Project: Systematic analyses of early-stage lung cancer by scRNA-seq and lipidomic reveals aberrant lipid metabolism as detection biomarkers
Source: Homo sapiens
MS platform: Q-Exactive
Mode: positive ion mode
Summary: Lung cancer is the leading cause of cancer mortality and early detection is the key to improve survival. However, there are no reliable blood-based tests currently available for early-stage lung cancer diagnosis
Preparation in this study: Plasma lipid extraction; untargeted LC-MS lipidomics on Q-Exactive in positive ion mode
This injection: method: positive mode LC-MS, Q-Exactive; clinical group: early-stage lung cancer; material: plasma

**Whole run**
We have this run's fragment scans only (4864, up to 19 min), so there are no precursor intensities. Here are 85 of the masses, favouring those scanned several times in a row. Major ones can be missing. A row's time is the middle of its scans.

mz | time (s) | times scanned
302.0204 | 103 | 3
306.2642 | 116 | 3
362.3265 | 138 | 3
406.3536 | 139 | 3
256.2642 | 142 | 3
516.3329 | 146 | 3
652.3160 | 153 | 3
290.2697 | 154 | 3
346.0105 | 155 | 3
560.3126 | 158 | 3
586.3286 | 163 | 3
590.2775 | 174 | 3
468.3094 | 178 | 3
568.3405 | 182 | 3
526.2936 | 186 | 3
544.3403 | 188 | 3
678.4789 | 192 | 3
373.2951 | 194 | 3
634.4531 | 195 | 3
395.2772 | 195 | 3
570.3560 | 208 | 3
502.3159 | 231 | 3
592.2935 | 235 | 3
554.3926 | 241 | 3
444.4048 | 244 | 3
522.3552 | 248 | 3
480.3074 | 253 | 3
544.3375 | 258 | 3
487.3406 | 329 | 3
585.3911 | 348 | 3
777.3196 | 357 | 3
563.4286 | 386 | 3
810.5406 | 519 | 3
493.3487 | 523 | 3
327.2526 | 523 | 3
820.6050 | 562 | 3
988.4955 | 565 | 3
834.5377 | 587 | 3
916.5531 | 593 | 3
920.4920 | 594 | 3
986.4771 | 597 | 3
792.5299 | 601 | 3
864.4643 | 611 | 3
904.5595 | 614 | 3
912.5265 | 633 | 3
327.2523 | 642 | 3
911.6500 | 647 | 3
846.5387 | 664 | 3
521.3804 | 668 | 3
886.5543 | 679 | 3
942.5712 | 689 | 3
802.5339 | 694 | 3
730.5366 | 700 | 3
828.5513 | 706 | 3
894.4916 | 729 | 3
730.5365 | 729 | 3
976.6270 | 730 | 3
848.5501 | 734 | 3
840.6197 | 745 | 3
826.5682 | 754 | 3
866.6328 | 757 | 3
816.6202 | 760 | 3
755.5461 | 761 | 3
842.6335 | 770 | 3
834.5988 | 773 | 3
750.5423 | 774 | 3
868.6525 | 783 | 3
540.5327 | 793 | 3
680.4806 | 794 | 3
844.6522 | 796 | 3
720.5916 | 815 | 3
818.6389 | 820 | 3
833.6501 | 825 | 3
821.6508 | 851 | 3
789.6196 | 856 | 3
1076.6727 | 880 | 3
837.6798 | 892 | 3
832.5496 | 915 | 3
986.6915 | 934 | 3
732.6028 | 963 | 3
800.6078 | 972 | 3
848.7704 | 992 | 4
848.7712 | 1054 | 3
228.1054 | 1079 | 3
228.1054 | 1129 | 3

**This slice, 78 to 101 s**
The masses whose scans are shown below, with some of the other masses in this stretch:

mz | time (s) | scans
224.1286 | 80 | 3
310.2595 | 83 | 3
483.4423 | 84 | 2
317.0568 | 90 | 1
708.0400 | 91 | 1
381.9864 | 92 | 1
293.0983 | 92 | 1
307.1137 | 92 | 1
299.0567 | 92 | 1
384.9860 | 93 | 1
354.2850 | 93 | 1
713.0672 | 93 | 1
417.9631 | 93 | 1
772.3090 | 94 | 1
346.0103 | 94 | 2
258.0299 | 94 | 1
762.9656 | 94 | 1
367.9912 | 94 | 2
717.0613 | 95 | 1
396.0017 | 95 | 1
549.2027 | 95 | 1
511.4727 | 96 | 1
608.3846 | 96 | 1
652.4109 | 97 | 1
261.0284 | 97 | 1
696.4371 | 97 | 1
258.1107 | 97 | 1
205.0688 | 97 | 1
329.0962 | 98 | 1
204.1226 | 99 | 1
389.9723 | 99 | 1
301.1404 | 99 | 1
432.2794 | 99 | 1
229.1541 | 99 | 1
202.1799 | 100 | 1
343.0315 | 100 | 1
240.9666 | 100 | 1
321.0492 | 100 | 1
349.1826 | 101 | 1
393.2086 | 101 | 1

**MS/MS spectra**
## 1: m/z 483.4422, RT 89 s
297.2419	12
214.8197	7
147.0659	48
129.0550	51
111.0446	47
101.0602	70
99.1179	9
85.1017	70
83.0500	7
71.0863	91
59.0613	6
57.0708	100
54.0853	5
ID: Ion C30H59O4+, likely [M+H]+ of C30H58O4; structure open. Estimated probability 0.98. Class: Fatty Acyls.
Assigned peaks:
- 297.2419: C18H33O3+
- 147.0659: C6H11O4+
- 129.0550: C6H9O3+
- 111.0446: C6H7O2+
- 101.0602: C5H9O2+
- 99.1179: C7H15+
- 85.1017: C6H13+
- 83.0500: C5H7O+
- 71.0863: C5H11+
- 57.0708: C4H9+
Chance of each structure for C30H58O4 [M+H]+:
- bis(10-methylundecyl) hexanedioate, CC(C)CCCCCCCCCOC(=O)CCCCC(=O)OCCCCCCCCCC(C)C (0.24)
- didodecyl hexanedioate, CCCCCCCCCCCCOC(=O)CCCCC(=O)OCCCCCCCCCCCC (0.09)
- bis(2-ethyldecyl) hexanedioate, CCCCCCCCC(CC)COC(=O)CCCCC(=O)OCC(CC)CCCCCCCC (0.05)
- bis(2-butyloctyl) hexanedioate, CCCCCCC(CCCC)COC(=O)CCCCC(=O)OCC(CCCC)CCCCCC (0.04)
- none of these (0.58)

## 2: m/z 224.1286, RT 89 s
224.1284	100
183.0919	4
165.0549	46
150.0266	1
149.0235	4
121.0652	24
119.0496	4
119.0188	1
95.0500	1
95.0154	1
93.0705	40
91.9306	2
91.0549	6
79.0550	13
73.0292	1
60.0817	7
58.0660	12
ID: The ion is C12H18NO3+. Estimated probability 1.00.
Assigned peaks:
- 224.1284: precursor
- 165.0549: C9H9O3+
- 121.0652: C8H9O+
- 119.0496: C8H7O+
- 93.0705: C7H9+
- 91.0549: C7H7+
- 79.0550: C6H7+
- 60.0817: C3H10N+
- 58.0660: C3H8N+
Chance of each structure for C12H18NO3 [M]+:
- tyrosine betaine, C[N+](C)(C)C(Cc1ccc(O)cc1)C(=O)O (0.10)
- C[N+](C)(C)CC(OC(=O)O)c1ccccc1 (in silico) (0.05)
- none of these (0.85)

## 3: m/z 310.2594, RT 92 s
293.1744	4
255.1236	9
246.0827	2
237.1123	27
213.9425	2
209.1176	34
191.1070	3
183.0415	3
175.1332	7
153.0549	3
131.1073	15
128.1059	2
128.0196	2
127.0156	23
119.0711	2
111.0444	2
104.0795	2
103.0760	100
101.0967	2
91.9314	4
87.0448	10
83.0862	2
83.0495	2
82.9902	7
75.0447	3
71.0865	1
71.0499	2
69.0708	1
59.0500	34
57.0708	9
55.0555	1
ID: Ion C15H36NO5+, likely [M+NH4]+ of C15H32O5; structure open. Estimated probability 0.94. Class: Organooxygen compounds.
Assigned peaks:
- 131.1073: C7H15O2+
- 103.0760: C5H11O2+
- 87.0448: C4H7O2+
- 59.0500: C3H7O+
- 57.0708: C4H9+
Chance of each structure for C15H32O5 [M+NH4]+:
- CCCCOCCOCCOCOCCOCCCC (in silico) (0.19)
- none of these (0.81)

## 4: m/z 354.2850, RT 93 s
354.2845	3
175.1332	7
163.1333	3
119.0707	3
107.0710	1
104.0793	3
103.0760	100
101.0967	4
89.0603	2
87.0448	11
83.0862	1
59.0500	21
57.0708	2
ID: Ion C17H40NO6+, likely [M+NH4]+ of C17H36O6; structure open. Estimated probability 0.95. Class: Organooxygen compounds.
Assigned peaks:
- 354.2845: precursor
- 175.1332: C9H19O3+
- 103.0760: C5H11O2+
- 87.0448: C4H7O2+
- 59.0500: C3H7O+
Chance of each structure for C17H36O6 [M+NH4]+:
- CCCCOCCOCCOCOCCOCCOCCCC (0.42)
- none of these (0.58)

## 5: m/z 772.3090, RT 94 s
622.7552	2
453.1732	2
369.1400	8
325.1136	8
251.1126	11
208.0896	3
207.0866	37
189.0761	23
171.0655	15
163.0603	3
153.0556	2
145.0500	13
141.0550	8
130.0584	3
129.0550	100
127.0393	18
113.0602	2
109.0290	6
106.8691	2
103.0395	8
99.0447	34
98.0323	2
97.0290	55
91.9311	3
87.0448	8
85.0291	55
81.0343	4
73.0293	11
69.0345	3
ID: Low-mass fragments fit 103.0395 C4H7O3+, 87.0448 C4H7O2+, 85.0291 C4H5O2+, 73.0293 C3H5O2+. No formula scored well. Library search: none.

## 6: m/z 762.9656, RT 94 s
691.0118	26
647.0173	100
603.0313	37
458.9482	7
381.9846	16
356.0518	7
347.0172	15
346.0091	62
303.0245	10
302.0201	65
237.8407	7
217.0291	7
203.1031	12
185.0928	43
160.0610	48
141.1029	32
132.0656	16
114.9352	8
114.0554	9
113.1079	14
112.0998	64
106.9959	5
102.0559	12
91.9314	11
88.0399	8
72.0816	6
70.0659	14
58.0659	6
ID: Low-mass fragments fit 132.0656 C5H10NO3+, 114.0554 C5H8NO2+, 113.1079 C6H13N2+, 102.0559 C4H8NO2+, 88.0399 C3H6NO2+, 72.0816 C4H10N+, 70.0659 C4H8N+, 58.0659 C3H8N+. No formula scored well. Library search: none.

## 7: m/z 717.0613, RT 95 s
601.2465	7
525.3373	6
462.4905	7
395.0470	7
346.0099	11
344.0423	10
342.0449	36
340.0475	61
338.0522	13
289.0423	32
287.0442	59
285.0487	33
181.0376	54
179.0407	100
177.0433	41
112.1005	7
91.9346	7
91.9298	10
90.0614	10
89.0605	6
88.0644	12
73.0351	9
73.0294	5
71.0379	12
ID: Low-mass fragments fit 89.0605 C4H9O2+, 73.0294 C3H5O2+. No formula scored well. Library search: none.

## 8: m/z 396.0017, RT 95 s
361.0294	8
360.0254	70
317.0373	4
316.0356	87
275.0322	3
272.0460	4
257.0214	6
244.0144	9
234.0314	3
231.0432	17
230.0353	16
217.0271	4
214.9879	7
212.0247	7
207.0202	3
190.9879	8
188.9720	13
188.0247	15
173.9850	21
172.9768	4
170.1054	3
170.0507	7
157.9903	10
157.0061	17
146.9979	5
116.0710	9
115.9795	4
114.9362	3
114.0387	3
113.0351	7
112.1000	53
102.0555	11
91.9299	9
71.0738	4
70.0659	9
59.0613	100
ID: Precursor loses HCl to 360.0254, HPO3 to 316.0356. Low-mass fragments fit 116.0710 C5H10NO2+, 102.0555 C4H8NO2+, 70.0659 C4H8N+, 59.0613 C2H7N2+. No formula scored well. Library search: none.

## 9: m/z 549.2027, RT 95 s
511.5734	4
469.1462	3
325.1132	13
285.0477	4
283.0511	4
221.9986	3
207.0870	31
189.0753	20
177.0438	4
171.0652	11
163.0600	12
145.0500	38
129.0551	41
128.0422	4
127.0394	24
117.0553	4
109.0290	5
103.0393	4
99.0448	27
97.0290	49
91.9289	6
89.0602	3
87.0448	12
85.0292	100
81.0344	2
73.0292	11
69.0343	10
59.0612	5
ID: Best ion formula, uncertain: C20H37O17+. Estimated probability 0.71.
Assigned peaks:
- 325.1132: C12H21O10+
- 285.0477: C8H13O11+
- 207.0870: C8H15O6+
- 189.0753: C8H13O5+
- 171.0652: C8H11O4+
- 163.0600: C6H11O5+
- 145.0500: C6H9O4+
- 129.0551: C6H9O3+
- 127.0394: C6H7O3+
- 109.0290: C6H5O2+
- 99.0448: C5H7O2+
- 97.0290: C5H5O2+
- 87.0448: C4H7O2+
- 85.0292: C4H5O2+
- 73.0292: C3H5O2+
- 69.0343: C4H5O+
Chance of each structure for C20H36O17 [M+H]+:
- COC1OC(COC2OC(CO)C(OC3OC(CO)C(O)C(O)C3O)C(O)C(O)C2O)C(O)C(O)C1O (0.09)
- OCCOC1OC(CO)C(O)C(O)C1OC1OC(CO)C(O)C(O)C1OC1OC(CO)C(O)C(O)C1O (0.03)
- none of these (0.88)

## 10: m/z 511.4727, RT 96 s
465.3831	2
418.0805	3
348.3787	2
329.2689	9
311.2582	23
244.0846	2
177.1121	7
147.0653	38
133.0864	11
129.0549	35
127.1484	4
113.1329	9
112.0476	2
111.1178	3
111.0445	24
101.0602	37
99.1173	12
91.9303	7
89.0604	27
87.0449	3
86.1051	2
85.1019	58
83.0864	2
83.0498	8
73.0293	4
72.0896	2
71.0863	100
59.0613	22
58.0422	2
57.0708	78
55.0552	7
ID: The ion is C32H63O4+. Estimated probability 0.99. Class: Fatty Acyls.
Assigned peaks:
- 329.2689: C19H37O4+
- 311.2582: C19H35O3+
- 147.0653: C6H11O4+
- 129.0549: C6H9O3+
- 113.1329: C8H17+
- 111.0445: C6H7O2+
- 101.0602: C5H9O2+
- 99.1173: C7H15+
- 85.1019: C6H13+
- 83.0498: C5H7O+
- 71.0863: C5H11+
- 57.0708: C4H9+
- 55.0552: C4H7+

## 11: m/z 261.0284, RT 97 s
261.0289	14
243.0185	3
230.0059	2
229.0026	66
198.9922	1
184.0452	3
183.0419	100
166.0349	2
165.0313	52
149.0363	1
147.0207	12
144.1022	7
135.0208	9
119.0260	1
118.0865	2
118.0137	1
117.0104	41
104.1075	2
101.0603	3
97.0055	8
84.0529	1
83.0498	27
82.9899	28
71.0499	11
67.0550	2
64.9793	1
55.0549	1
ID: Probably not a sample metabolite as such: calcium adduct ion, CaC8H13O7+. Estimated probability 0.67.

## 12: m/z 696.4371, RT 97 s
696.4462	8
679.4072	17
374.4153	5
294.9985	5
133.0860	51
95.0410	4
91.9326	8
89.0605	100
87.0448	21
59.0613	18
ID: Likely HO-PEG15-OH, OCCOCCOCCOCCOCCOCCOCCOCCOCCOCCOCCOCCOCCOCCOCCO (C30H62O16, [M+NH4]+). Estimated probability 0.85. Class: Organooxygen compounds.
Assigned peaks:
- 696.4462: precursor
- 133.0860: C6H13O3+
- 89.0605: C4H9O2+
- 87.0448: C4H7O2+
Chance of each structure for C30H62O16 [M+NH4]+:
- HO-PEG15-OH, OCCOCCOCCOCCOCCOCCOCCOCCOCCOCCOCCOCCOCCOCCOCCO (0.85)
- none of these (0.15)

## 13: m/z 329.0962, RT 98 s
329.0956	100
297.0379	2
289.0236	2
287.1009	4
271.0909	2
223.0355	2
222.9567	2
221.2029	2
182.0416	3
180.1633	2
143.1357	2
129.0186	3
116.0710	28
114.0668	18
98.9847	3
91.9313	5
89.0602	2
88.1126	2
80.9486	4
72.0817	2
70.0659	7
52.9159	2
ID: Ion C11H18N2NaO8+, likely [M+Na]+ of C11H18N2O8; structure open. Estimated probability 0.79. Class: Carboxylic acids and derivatives. Another ion of the same compound would help confirm this.
Assigned peaks:
- 329.0956: precursor
- 271.0909: C9H16N2NaO6+
- 129.0186: C5H5O4+
- 116.0710: C5H10NO2+
- 89.0602: C4H9O2+
- 88.1126: C5H14N+
- 72.0817: C4H10N+
- 70.0659: C4H8N+

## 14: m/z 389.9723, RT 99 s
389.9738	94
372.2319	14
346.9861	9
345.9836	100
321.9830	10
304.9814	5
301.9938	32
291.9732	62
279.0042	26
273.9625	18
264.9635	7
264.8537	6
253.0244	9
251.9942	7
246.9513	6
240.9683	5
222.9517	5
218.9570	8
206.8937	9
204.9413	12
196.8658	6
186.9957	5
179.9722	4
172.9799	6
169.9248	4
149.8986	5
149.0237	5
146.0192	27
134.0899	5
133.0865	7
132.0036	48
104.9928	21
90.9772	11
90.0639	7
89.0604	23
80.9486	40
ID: Precursor loses CO2 to 345.9836. Low-mass fragments fit 89.0604 C4H9O2+. Commonly read as 89.0604 (polyethylene glycol unit), though other structures fit. No formula scored well. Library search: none.

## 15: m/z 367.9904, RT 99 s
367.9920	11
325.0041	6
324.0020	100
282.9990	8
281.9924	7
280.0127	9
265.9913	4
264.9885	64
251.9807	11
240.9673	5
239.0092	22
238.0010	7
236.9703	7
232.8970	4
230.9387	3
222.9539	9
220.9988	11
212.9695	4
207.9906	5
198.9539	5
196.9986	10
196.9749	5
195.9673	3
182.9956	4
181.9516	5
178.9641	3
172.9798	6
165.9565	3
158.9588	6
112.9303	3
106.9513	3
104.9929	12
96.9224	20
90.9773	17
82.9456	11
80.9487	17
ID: Probably not a sample metabolite as such: iron adduct ion, FeC9H14NO11+. Estimated probability 0.80.

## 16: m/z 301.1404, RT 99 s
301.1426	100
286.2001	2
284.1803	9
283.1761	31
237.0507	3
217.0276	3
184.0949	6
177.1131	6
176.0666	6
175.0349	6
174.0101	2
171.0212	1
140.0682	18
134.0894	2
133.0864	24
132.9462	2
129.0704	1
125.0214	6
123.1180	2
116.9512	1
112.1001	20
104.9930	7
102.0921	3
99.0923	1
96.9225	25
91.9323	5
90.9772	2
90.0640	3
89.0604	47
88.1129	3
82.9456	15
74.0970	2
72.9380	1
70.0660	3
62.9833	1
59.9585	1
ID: The ion is C16H22NaO4+. Another ion of the same compound would help confirm this.

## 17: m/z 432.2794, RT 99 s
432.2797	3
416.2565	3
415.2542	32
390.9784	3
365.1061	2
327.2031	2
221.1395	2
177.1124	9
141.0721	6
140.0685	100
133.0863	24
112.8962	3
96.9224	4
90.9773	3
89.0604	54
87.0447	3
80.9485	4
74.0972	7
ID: The ion is C18H42NO10+. Estimated probability 0.95. Class: Organooxygen compounds. This scan alone may not settle the call.
Assigned peaks:
- 432.2797: precursor
- 415.2542: C18H39O10+
- 177.1124: C8H17O4+
- 133.0863: C6H13O3+
- 89.0604: C4H9O2+

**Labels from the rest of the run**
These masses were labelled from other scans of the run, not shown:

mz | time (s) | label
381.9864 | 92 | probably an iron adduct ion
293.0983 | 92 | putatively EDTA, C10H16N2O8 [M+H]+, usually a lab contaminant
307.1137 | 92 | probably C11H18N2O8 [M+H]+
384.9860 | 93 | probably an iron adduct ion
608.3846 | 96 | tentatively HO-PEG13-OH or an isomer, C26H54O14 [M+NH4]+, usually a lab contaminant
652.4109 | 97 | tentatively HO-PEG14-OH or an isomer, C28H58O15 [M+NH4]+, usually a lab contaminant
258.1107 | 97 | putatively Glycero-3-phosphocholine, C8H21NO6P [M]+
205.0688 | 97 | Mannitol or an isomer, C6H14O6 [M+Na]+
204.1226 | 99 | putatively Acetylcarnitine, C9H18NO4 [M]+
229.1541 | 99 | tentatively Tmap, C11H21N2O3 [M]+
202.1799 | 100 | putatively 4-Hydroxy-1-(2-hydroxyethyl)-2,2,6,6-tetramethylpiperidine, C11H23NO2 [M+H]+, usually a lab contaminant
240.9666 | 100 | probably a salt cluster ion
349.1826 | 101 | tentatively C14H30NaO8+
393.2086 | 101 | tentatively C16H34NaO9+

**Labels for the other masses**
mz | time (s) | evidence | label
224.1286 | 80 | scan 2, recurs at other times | C12H18NO3+ (perhaps background, or a peak's tail)
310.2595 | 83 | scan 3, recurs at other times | probably C15H32O5 [M+NH4]+ (perhaps background, or a peak's tail)
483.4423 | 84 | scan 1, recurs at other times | probably C30H58O4 [M+H]+ (perhaps background, or a peak's tail)
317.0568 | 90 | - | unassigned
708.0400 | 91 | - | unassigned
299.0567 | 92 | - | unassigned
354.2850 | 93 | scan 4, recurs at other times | probably C17H36O6 [M+NH4]+ (perhaps background, or a peak's tail)
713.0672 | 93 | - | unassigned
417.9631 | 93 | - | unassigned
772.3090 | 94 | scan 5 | unassigned
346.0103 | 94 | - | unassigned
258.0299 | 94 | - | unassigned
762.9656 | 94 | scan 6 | unassigned
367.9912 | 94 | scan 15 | probably an iron adduct ion
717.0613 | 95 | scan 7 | unassigned
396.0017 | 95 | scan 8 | unassigned
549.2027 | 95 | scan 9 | tentatively C20H37O17+
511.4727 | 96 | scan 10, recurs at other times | C32H63O4+ (perhaps background, or a peak's tail)
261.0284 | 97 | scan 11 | probably a calcium adduct ion
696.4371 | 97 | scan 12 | likely HO-PEG15-OH, C30H62O16 [M+NH4]+, usually a lab contaminant
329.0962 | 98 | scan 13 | probably C11H18N2O8 [M+Na]+
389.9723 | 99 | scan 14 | unassigned
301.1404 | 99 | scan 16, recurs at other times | probably C16H22NaO4+ (perhaps background, or a peak's tail)
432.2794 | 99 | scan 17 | probably C18H42NO10+
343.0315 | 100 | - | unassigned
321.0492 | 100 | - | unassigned